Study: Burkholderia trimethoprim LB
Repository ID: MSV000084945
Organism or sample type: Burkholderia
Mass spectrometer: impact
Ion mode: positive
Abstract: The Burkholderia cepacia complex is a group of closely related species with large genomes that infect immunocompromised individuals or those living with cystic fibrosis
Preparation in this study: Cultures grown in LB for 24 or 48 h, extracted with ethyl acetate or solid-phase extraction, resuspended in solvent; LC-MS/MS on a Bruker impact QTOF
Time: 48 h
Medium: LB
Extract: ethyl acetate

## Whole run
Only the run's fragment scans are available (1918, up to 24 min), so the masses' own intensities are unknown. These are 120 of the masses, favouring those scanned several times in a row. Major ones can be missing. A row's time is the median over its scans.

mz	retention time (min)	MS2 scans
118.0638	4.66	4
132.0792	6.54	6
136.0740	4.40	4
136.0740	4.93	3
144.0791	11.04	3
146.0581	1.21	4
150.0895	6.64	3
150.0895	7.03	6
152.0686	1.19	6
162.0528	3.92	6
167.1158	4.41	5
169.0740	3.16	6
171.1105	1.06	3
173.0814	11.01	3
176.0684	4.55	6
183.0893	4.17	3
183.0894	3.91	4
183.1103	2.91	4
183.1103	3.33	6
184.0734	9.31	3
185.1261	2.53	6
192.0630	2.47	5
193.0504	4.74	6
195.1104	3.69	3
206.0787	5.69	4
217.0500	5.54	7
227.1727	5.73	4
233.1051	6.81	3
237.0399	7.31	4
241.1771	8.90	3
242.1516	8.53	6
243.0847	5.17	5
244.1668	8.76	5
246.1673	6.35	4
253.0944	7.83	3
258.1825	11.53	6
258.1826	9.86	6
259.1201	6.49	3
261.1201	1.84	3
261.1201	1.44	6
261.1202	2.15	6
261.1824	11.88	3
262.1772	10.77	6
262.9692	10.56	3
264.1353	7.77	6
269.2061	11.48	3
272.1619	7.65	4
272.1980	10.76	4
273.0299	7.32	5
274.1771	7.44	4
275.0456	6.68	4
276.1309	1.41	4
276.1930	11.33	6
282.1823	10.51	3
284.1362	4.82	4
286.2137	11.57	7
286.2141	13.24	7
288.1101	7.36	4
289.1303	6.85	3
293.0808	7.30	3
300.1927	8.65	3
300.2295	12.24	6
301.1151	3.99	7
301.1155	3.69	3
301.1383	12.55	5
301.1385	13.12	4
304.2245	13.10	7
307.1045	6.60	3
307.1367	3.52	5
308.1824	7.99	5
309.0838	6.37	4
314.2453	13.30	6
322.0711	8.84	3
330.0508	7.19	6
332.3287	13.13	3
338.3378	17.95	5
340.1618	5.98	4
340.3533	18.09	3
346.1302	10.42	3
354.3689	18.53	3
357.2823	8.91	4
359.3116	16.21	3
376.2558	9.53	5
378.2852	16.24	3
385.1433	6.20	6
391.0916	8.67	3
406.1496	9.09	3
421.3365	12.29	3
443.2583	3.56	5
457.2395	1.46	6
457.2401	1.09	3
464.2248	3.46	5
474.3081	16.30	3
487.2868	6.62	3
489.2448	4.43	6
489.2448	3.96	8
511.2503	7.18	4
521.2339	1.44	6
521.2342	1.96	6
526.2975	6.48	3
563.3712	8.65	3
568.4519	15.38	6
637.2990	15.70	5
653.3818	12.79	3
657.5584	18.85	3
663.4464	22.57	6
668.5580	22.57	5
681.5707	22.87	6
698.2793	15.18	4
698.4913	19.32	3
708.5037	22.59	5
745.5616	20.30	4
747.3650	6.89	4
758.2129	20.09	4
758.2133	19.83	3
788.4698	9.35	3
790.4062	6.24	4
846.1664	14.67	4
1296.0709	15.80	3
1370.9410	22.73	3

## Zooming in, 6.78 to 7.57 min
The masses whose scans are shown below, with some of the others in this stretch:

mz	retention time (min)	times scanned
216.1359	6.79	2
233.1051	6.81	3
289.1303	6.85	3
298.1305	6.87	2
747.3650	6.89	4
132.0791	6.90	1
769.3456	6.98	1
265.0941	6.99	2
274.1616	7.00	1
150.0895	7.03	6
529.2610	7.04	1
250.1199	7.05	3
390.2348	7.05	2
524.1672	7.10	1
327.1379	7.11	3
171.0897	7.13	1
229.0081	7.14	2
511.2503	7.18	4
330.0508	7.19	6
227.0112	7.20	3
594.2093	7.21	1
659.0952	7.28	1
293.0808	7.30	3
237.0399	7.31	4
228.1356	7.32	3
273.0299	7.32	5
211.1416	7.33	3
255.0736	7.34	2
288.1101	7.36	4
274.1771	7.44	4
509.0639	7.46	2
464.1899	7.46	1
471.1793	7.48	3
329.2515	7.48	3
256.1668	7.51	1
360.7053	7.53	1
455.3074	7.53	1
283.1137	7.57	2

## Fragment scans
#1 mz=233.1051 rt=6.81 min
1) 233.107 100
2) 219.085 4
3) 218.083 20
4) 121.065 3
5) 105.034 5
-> Tentative composition C16H13N2+.
Fragment ions: m/z 233.107 C16H13N2+ precursor; m/z 218.083 C15H10N2+•
Possible structures for C16H12N2 [M+H]+ (probability): 21% Cryptolepine, Cn1c2c3ccccc3nc-2cc2ccccc21; 8% Neocryptolepine, Cn1c2nc3ccccc3c-2cc2ccccc21; 6% 11-methyl-5H-indolo[3,2-b]quinoline, Cc1c2nc3ccccc3c-2[nH]c2ccccc12; 65% not listed

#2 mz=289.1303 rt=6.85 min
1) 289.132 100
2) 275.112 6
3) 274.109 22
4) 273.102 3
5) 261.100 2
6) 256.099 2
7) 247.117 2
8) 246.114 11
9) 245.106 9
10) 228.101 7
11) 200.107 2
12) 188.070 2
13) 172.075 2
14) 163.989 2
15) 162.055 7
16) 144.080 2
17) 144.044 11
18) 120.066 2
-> Ion C19H17N2O+, likely [M+H]+ of C19H16N2O; structure open.

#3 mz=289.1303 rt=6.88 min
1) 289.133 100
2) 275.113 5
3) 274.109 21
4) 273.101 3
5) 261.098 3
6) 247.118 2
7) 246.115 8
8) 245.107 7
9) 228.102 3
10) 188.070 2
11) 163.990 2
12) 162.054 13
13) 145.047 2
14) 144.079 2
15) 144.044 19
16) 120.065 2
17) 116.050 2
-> Ion C19H17N2O+, likely [M+H]+ of C19H16N2O; structure open.
Fragment ions: m/z 289.133 C19H17N2O+ precursor; m/z 274.109 C18H14N2O+•; m/z 246.115 C17H14N2+•; m/z 245.107 C17H13N2+; m/z 144.044 C9H6NO+; m/z 116.050 C8H6N+

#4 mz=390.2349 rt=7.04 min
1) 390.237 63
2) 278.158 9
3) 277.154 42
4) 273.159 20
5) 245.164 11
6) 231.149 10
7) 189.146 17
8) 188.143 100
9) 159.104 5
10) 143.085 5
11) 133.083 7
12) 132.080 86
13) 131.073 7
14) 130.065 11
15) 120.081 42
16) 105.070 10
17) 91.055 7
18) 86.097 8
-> Tentative composition C21H32N3O4+.
Fragment ions: m/z 390.237 C21H32N3O4+ precursor; m/z 277.154 C15H21N2O3+; m/z 273.159 C16H21N2O2+; m/z 245.164 C15H21N2O+; m/z 231.149 C14H19N2O+; m/z 188.143 C13H18N+; m/z 143.085 C11H11+; m/z 132.080 C9H10N+; m/z 130.065 C9H8N+; m/z 120.081 C8H10N+; m/z 105.070 C8H9+; m/z 91.055 C7H7+; m/z 86.097 C5H12N+

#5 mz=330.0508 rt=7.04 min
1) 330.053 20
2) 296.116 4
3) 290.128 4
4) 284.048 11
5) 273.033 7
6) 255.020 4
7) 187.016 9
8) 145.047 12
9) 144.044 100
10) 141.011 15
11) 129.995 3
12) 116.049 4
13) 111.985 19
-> Likely Indolokine A3, O=C(O)CNC(=O)c1csc(C(=O)c2c[nH]c3ccccc23)n1 (C15H11N3O4S, [M+H]+). Class: Carboxylic acids and derivatives.
Fragment ions: m/z 330.053 C15H12N3O4S+ precursor; m/z 284.048 C14H10N3O2S+; m/z 273.033 C13H9N2O3S+; m/z 187.016 C6H7N2O3S+ from *c1nc(C(=O)NCC(=O)O)cs1; m/z 144.044 C9H6NO+ from *C(=O)c1c[nH]c2ccccc12; m/z 141.011 C5H5N2OS+; m/z 111.985 C4H2NOS+
Possible structures for C15H11N3O4S [M+H]+ (probability): 79% Indolokine A3, O=C(O)CNC(=O)c1csc(C(=O)c2c[nH]c3ccccc23)n1; 21% not listed

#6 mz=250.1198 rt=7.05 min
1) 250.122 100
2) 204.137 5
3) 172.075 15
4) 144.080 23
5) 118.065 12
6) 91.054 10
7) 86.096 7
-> Ion C17H16NO+, likely [M+H]+ of C17H15NO; structure open.
Fragment ions: m/z 250.122 C17H16NO+ precursor; m/z 172.075 C11H10NO+; m/z 144.080 C10H10N+; m/z 118.065 C8H8N+; m/z 91.054 C7H7+

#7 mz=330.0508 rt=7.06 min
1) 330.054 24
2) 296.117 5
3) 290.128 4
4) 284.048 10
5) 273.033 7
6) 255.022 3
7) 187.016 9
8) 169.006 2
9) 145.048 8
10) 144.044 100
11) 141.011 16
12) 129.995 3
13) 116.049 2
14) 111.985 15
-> Likely Indolokine A3, O=C(O)CNC(=O)c1csc(C(=O)c2c[nH]c3ccccc23)n1 (C15H11N3O4S, [M+H]+). Class: Carboxylic acids and derivatives.
Fragment ions: m/z 330.054 C15H12N3O4S+ precursor; m/z 284.048 C14H10N3O2S+; m/z 273.033 C13H9N2O3S+; m/z 187.016 C6H7N2O3S+ from *c1nc(C(=O)NCC(=O)O)cs1; m/z 144.044 C9H6NO+ from *C(=O)c1c[nH]c2ccccc12; m/z 141.011 C5H5N2OS+; m/z 111.985 C4H2NOS+
Possible structures for C15H11N3O4S [M+H]+ (probability): 79% Indolokine A3, O=C(O)CNC(=O)c1csc(C(=O)c2c[nH]c3ccccc23)n1; 21% not listed

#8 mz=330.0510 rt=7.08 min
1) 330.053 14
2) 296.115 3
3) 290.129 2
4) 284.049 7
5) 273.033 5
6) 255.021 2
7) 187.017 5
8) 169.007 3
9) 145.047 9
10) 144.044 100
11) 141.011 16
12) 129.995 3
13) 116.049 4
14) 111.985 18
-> Likely Indolokine A3, O=C(O)CNC(=O)c1csc(C(=O)c2c[nH]c3ccccc23)n1 (C15H11N3O4S, [M+H]+). Class: Carboxylic acids and derivatives.
Fragment ions: m/z 330.053 C15H12N3O4S+ precursor; m/z 284.049 C14H10N3O2S+; m/z 273.033 C13H9N2O3S+; m/z 187.017 C6H7N2O3S+ from *c1nc(C(=O)NCC(=O)O)cs1; m/z 144.044 C9H6NO+ from *C(=O)c1c[nH]c2ccccc12; m/z 141.011 C5H5N2OS+; m/z 111.985 C4H2NOS+
Possible structures for C15H11N3O4S [M+H]+ (probability): 79% Indolokine A3, O=C(O)CNC(=O)c1csc(C(=O)c2c[nH]c3ccccc23)n1; 21% not listed

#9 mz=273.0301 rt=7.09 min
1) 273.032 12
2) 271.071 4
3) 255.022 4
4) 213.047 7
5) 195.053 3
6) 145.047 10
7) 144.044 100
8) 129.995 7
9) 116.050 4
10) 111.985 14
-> Likely Indolokine A5, O=C(O)c1csc(C(=O)c2c[nH]c3ccccc23)n1 (C13H8N2O3S, [M+H]+). Class: Indoles and derivatives.
Fragment ions: m/z 273.032 C13H9N2O3S+ precursor; m/z 144.044 C9H6NO+ from *C(=O)c1c[nH]c2ccccc12; m/z 129.995 C4H4NO2S+ from *c1nc(C(=O)O)cs1; m/z 116.050 C8H6N+ from *c1c[nH]c2ccccc12; m/z 111.985 C4H2NOS+
Possible structures for C13H8N2O3S [M+H]+ (probability): 74% Indolokine A5, O=C(O)c1csc(C(=O)c2c[nH]c3ccccc23)n1; 3% 1H-indole-3-carbonyl 1,3-thiazole-4-carboxylate, O=C(OC(=O)c1c[nH]c2ccccc12)c1cscn1; 23% not listed

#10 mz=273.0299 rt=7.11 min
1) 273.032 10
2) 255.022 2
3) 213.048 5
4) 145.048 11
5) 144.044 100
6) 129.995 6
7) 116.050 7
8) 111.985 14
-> Likely Indolokine A5, O=C(O)c1csc(C(=O)c2c[nH]c3ccccc23)n1 (C13H8N2O3S, [M+H]+). Class: Indoles and derivatives.
Fragment ions: m/z 273.032 C13H9N2O3S+ precursor; m/z 144.044 C9H6NO+ from *C(=O)c1c[nH]c2ccccc12; m/z 129.995 C4H4NO2S+ from *c1nc(C(=O)O)cs1; m/z 116.050 C8H6N+ from *c1c[nH]c2ccccc12; m/z 111.985 C4H2NOS+
Possible structures for C13H8N2O3S [M+H]+ (probability): 74% Indolokine A5, O=C(O)c1csc(C(=O)c2c[nH]c3ccccc23)n1; 3% 1H-indole-3-carbonyl 1,3-thiazole-4-carboxylate, O=C(OC(=O)c1c[nH]c2ccccc12)c1cscn1; 23% not listed

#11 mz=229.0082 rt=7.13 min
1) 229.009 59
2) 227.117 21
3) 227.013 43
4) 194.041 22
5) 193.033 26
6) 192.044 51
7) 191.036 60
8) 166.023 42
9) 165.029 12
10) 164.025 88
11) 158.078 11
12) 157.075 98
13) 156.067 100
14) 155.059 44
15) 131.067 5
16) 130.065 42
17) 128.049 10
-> Composition C10H9Cl2N2+; not identified further. What was isolated is the M+2 isotope of that ion.

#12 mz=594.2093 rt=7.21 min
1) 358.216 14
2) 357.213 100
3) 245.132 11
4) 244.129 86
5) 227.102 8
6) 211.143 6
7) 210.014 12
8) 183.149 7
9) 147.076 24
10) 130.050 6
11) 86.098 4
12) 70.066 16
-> Small ions: 147.076 C5H11N2O3+, 130.050 C5H8NO3+.

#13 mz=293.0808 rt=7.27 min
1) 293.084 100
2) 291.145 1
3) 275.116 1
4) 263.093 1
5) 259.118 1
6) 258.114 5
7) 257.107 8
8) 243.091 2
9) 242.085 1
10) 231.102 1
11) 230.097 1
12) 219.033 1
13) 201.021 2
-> Ion C18H14ClN2+, likely [M+H]+ of C18H13ClN2; structure open.
Fragment ions: m/z 293.084 C18H14ClN2+ precursor; m/z 258.114 C18H14N2+•; m/z 257.107 C18H13N2+; m/z 243.091 C17H11N2+; m/z 201.021 C11H6ClN2+
Possible structures for C18H13ClN2 [M+H]+ (probability): 7% Cc1ccc(-c2nccc3c2[nH]c2ccc(Cl)cc23)cc1 (in silico); 5% 6-chloro-1-(3-methylphenyl)-9H-pyrido[3,4-b]indole, Cc1cccc(-c2nccc3c2[nH]c2ccc(Cl)cc23)c1; 88% not listed

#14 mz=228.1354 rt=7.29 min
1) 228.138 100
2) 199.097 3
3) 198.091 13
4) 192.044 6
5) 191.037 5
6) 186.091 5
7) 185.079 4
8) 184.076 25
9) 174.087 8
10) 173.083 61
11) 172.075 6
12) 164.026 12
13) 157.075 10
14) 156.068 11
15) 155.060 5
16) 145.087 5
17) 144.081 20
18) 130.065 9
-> Losses from the precursor: C4H8 to 172.075. Small ions: 157.075 C10H9N2+. Tentative formulas, best first: C15H18NO+ 0.28.

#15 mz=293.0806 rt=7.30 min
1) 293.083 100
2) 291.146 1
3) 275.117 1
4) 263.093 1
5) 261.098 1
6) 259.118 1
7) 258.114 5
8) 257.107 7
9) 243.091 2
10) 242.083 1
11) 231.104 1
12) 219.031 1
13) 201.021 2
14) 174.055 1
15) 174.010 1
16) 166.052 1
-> Ion C18H14ClN2+, likely [M+H]+ of C18H13ClN2; structure open.
Fragment ions: m/z 293.083 C18H14ClN2+ precursor; m/z 258.114 C18H14N2+•; m/z 257.107 C18H13N2+; m/z 243.091 C17H11N2+; m/z 231.104 C17H13N+•; m/z 201.021 C11H6ClN2+; m/z 174.010 C10H5ClN+
Possible structures for C18H13ClN2 [M+H]+ (probability): 7% Cc1ccc(-c2nccc3c2[nH]c2ccc(Cl)cc23)cc1 (in silico); 5% 6-chloro-1-(3-methylphenyl)-9H-pyrido[3,4-b]indole, Cc1cccc(-c2nccc3c2[nH]c2ccc(Cl)cc23)c1; 88% not listed

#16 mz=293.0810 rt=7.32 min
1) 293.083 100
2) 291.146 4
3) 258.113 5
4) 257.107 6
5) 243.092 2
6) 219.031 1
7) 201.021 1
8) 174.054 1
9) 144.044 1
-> Ion C18H14ClN2+, likely [M+H]+ of C18H13ClN2; structure open.

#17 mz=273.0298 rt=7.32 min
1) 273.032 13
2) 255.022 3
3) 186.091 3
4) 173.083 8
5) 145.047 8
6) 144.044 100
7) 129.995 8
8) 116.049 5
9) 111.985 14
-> Likely Indolokine A5, O=C(O)c1csc(C(=O)c2c[nH]c3ccccc23)n1 (C13H8N2O3S, [M+H]+). Class: Indoles and derivatives.
Fragment ions: m/z 273.032 C13H9N2O3S+ precursor; m/z 144.044 C9H6NO+ from *C(=O)c1c[nH]c2ccccc12; m/z 129.995 C4H4NO2S+ from *c1nc(C(=O)O)cs1; m/z 116.049 C8H6N+ from *c1c[nH]c2ccccc12; m/z 111.985 C4H2NOS+
Possible structures for C13H8N2O3S [M+H]+ (probability): 74% Indolokine A5, O=C(O)c1csc(C(=O)c2c[nH]c3ccccc23)n1; 3% 1H-indole-3-carbonyl 1,3-thiazole-4-carboxylate, O=C(OC(=O)c1c[nH]c2ccccc12)c1cscn1; 23% not listed

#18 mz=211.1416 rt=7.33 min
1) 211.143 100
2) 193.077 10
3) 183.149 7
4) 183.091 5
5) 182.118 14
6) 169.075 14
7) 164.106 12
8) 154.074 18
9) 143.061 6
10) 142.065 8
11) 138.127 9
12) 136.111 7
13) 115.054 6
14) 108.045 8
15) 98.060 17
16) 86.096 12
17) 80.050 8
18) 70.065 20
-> Ion C11H19N2O2+, likely [M+H]+ of C11H18N2O2; structure open. Class: Carboxylic acids and derivatives.
Fragment ions: m/z 211.143 C11H19N2O2+ precursor; m/z 183.149 C10H19N2O+; m/z 182.118 C10H16NO2+; m/z 164.106 C10H14NO+; m/z 154.074 C7H10N2O2+•; m/z 138.127 C9H16N+; m/z 136.111 C9H14N+; m/z 115.054 C9H7+; m/z 98.060 C5H8NO+; m/z 86.096 C5H12N+; m/z 80.050 C5H6N+; m/z 70.065 C4H8N+
Possible structures for C11H18N2O2 [M+H]+ (probability): 20% Cyclo(proline-leucine), CC(C)CC1NC(=O)C2CCCN2C1=O; 5% CCCCC1NC(=O)C2CCCN2C1=O; 75% not listed

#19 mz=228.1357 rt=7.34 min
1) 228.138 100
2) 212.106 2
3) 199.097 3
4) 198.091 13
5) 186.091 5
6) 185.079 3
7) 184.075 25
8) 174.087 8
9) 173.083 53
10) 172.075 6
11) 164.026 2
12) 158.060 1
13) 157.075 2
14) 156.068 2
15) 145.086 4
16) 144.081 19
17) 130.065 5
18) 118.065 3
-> Losses from the precursor: C4H8 to 172.075. Tentative formulas, best first: C15H18NO+ 0.63. If C15H18NO+: assigned ions: 212.106 C14H14NO+, 198.091 C13H12NO+, 186.091 C12H12NO+, 184.075 C12H10NO+, 172.075 C11H10NO+, 144.081 C10H10N+, 130.065 C9H8N+, 118.065 C8H8N+.

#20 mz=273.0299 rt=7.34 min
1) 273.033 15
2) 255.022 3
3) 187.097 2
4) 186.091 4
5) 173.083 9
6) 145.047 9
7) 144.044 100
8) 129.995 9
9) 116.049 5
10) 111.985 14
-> Likely Indolokine A5, O=C(O)c1csc(C(=O)c2c[nH]c3ccccc23)n1 (C13H8N2O3S, [M+H]+).
Fragment ions: m/z 273.033 C13H9N2O3S+ precursor; m/z 144.044 C9H6NO+ from *C(=O)c1c[nH]c2ccccc12; m/z 129.995 C4H4NO2S+ from *c1nc(C(=O)O)cs1; m/z 116.049 C8H6N+ from *c1c[nH]c2ccccc12; m/z 111.985 C4H2NOS+
Possible structures for C13H8N2O3S [M+H]+ (probability): 74% Indolokine A5, O=C(O)c1csc(C(=O)c2c[nH]c3ccccc23)n1; 3% 1H-indole-3-carbonyl 1,3-thiazole-4-carboxylate, O=C(OC(=O)c1c[nH]c2ccccc12)c1cscn1; 23% not listed

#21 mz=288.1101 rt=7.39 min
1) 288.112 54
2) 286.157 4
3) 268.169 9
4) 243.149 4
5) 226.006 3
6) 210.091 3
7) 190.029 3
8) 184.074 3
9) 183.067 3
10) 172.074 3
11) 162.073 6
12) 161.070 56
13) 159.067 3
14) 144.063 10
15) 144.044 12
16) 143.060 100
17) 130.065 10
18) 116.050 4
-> Ion C18H14N3O+, likely [M+H]+ of C18H13N3O; structure open.
Fragment ions: m/z 288.112 C18H14N3O+ precursor; m/z 161.070 C9H9N2O+; m/z 144.044 C9H6NO+; m/z 143.060 C9H7N2+; m/z 130.065 C9H8N+; m/z 116.050 C8H6N+

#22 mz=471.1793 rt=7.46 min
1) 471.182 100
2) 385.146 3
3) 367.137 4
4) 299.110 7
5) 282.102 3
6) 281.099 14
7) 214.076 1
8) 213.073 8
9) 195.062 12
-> Likely CC(O)CC(=O)OC(C)CC(=O)OC(C)CC(=O)OC(C)CC(=O)OC(C)CC(=O)O (C20H32O11, [M+Na]+). Class: Carboxylic acids and derivatives.
Fragment ions: m/z 471.182 C20H32NaO11+ precursor; m/z 385.146 C16H26NaO9+; m/z 367.137 C18H23O8+; m/z 299.110 C12H20NaO7+; m/z 281.099 C12H18NaO6+; m/z 213.073 C8H14NaO5+; m/z 195.062 C8H12NaO4+
Possible structures for C20H32O11 [M+Na]+ (probability): 78% CC(O)CC(=O)OC(C)CC(=O)OC(C)CC(=O)OC(C)CC(=O)OC(C)CC(=O)O; 22% not listed

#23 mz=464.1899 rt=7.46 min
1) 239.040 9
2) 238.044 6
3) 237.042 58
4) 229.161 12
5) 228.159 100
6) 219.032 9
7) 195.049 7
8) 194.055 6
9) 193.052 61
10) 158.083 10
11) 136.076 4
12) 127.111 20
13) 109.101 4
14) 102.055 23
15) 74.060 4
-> Small ions: 127.111 C8H15O+, 102.055 C4H8NO2+.

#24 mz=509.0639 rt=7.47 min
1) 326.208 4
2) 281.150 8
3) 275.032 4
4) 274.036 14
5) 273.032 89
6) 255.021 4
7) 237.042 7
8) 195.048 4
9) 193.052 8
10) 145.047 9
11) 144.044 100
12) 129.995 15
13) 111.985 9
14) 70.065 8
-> Small ions: 70.065 C4H8N+. Tentative formulas, best first: C15H24N2NaO12P2+ 0.11.

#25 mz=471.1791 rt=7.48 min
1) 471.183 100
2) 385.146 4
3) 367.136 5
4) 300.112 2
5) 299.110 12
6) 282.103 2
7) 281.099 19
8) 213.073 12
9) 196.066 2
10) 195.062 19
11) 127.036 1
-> Likely CC(O)CC(=O)OC(C)CC(=O)OC(C)CC(=O)OC(C)CC(=O)OC(C)CC(=O)O (C20H32O11, [M+Na]+). Class: Carboxylic acids and derivatives.
Fragment ions: m/z 471.183 C20H32NaO11+ precursor; m/z 385.146 C16H26NaO9+; m/z 367.136 C16H24NaO8+; m/z 299.110 C12H20NaO7+; m/z 281.099 C12H18NaO6+; m/z 213.073 C8H14NaO5+; m/z 195.062 C8H12NaO4+; m/z 127.036 C4H8NaO3+
Possible structures for C20H32O11 [M+Na]+ (probability): 78% CC(O)CC(=O)OC(C)CC(=O)OC(C)CC(=O)OC(C)CC(=O)OC(C)CC(=O)O; 22% not listed

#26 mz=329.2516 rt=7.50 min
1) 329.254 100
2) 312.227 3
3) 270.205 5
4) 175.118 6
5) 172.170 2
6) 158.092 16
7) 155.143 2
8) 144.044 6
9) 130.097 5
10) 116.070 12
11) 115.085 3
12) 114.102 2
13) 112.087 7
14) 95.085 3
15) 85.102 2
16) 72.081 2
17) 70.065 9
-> Ion C16H33N4O3+, likely [M+H]+ of C16H32N4O3; structure open. Class: Carboxylic acids and derivatives.
Fragment ions: m/z 329.254 C16H33N4O3+ precursor; m/z 312.227 C16H30N3O3+; m/z 270.205 C15H28NO3+; m/z 175.118 C6H15N4O2+; m/z 172.170 C10H22NO+; m/z 158.092 C6H12N3O2+; m/z 155.143 C10H19O+; m/z 144.044 C9H6NO+; m/z 130.097 C5H12N3O+; m/z 116.070 C5H10NO2+; m/z 115.085 C5H11N2O+; m/z 114.102 C5H12N3+; m/z 112.087 C5H10N3+; m/z 95.085 C7H11+; m/z 85.102 C6H13+; m/z 72.081 C4H10N+; m/z 70.065 C4H8N+
Possible structures for C16H32N4O3 [M+H]+ (probability): 13% C10:0 N-Acyl Arginine, CCCCCCCCCC(=O)NC(CCCNC(=N)N)C(=O)O (in silico); 87% not listed

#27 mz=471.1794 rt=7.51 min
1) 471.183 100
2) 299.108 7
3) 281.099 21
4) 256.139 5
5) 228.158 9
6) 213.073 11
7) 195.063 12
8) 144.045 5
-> Likely CC(O)CC(=O)OC(C)CC(=O)OC(C)CC(=O)OC(C)CC(=O)OC(C)CC(=O)O (C20H32O11, [M+Na]+).
Fragment ions: m/z 471.183 C20H32NaO11+ precursor; m/z 281.099 C12H18NaO6+; m/z 213.073 C8H14NaO5+; m/z 195.063 C8H12NaO4+
Possible structures for C20H32O11 [M+Na]+ (probability): 73% CC(O)CC(=O)OC(C)CC(=O)OC(C)CC(=O)OC(C)CC(=O)OC(C)CC(=O)O; 27% not listed

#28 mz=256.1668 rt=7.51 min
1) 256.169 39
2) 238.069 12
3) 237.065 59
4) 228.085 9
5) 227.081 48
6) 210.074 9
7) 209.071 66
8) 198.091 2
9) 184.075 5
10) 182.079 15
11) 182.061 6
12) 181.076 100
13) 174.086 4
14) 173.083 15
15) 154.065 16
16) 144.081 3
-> Composition C17H22NO+; not identified further. This ion alone may not settle the call. Much of the strong signal is not assigned to this ion.

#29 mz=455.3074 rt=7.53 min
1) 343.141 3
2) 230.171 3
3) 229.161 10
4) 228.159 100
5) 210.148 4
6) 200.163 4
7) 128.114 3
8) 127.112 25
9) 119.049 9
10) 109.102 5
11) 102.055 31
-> Composition C24H43N2O6+; not identified further.
Fragment ions: m/z 228.159 C12H22NO3+; m/z 210.148 C12H20NO2+; m/z 127.112 C8H15O+; m/z 119.049 C8H7O+; m/z 109.102 C8H13+; m/z 102.055 C4H8NO2+

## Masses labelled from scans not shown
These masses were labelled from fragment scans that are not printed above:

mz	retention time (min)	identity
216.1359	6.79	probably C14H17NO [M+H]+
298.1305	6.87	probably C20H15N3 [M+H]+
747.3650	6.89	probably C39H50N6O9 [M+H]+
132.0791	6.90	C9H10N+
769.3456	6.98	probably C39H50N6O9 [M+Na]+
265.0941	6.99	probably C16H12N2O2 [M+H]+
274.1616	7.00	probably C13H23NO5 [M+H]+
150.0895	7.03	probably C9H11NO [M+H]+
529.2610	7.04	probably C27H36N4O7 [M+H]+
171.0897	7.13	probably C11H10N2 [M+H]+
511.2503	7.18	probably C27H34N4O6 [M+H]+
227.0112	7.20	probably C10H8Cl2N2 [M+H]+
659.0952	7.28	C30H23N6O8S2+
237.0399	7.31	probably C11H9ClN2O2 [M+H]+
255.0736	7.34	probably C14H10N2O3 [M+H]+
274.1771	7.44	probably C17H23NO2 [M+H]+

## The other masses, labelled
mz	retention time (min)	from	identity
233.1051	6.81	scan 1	tentatively C16H13N2+
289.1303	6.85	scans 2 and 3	probably C19H16N2O [M+H]+
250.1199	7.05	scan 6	probably C17H15NO [M+H]+
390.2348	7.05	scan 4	tentatively C21H32N3O4+
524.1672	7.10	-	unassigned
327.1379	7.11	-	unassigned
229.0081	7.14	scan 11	perhaps an isotope peak of C10H9Cl2N2+
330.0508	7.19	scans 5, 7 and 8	likely Indolokine A3, C15H11N3O4S [M+H]+
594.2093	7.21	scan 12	unassigned
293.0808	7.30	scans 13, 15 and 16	probably C18H13ClN2 [M+H]+
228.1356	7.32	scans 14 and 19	unassigned
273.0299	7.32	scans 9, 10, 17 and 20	likely Indolokine A5, C13H8N2O3S [M+H]+
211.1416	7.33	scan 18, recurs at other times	probably C11H18N2O2 [M+H]+ (perhaps background, or a peak's tail)
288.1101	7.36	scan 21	probably C18H13N3O [M+H]+
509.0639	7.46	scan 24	unassigned
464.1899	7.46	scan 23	unassigned
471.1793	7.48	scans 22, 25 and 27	likely CC(O)CC(=O)OC(C)CC(=O)OC(C)CC(=O)OC(C)CC(=O)OC(C)CC(=O)O, C20H32O11 [M+Na]+
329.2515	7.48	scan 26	probably C16H32N4O3 [M+H]+
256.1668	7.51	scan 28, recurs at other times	probably C17H22NO+ (the spectrum may be mixed) (perhaps background, or a peak's tail)
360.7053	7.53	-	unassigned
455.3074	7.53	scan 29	C24H43N2O6+
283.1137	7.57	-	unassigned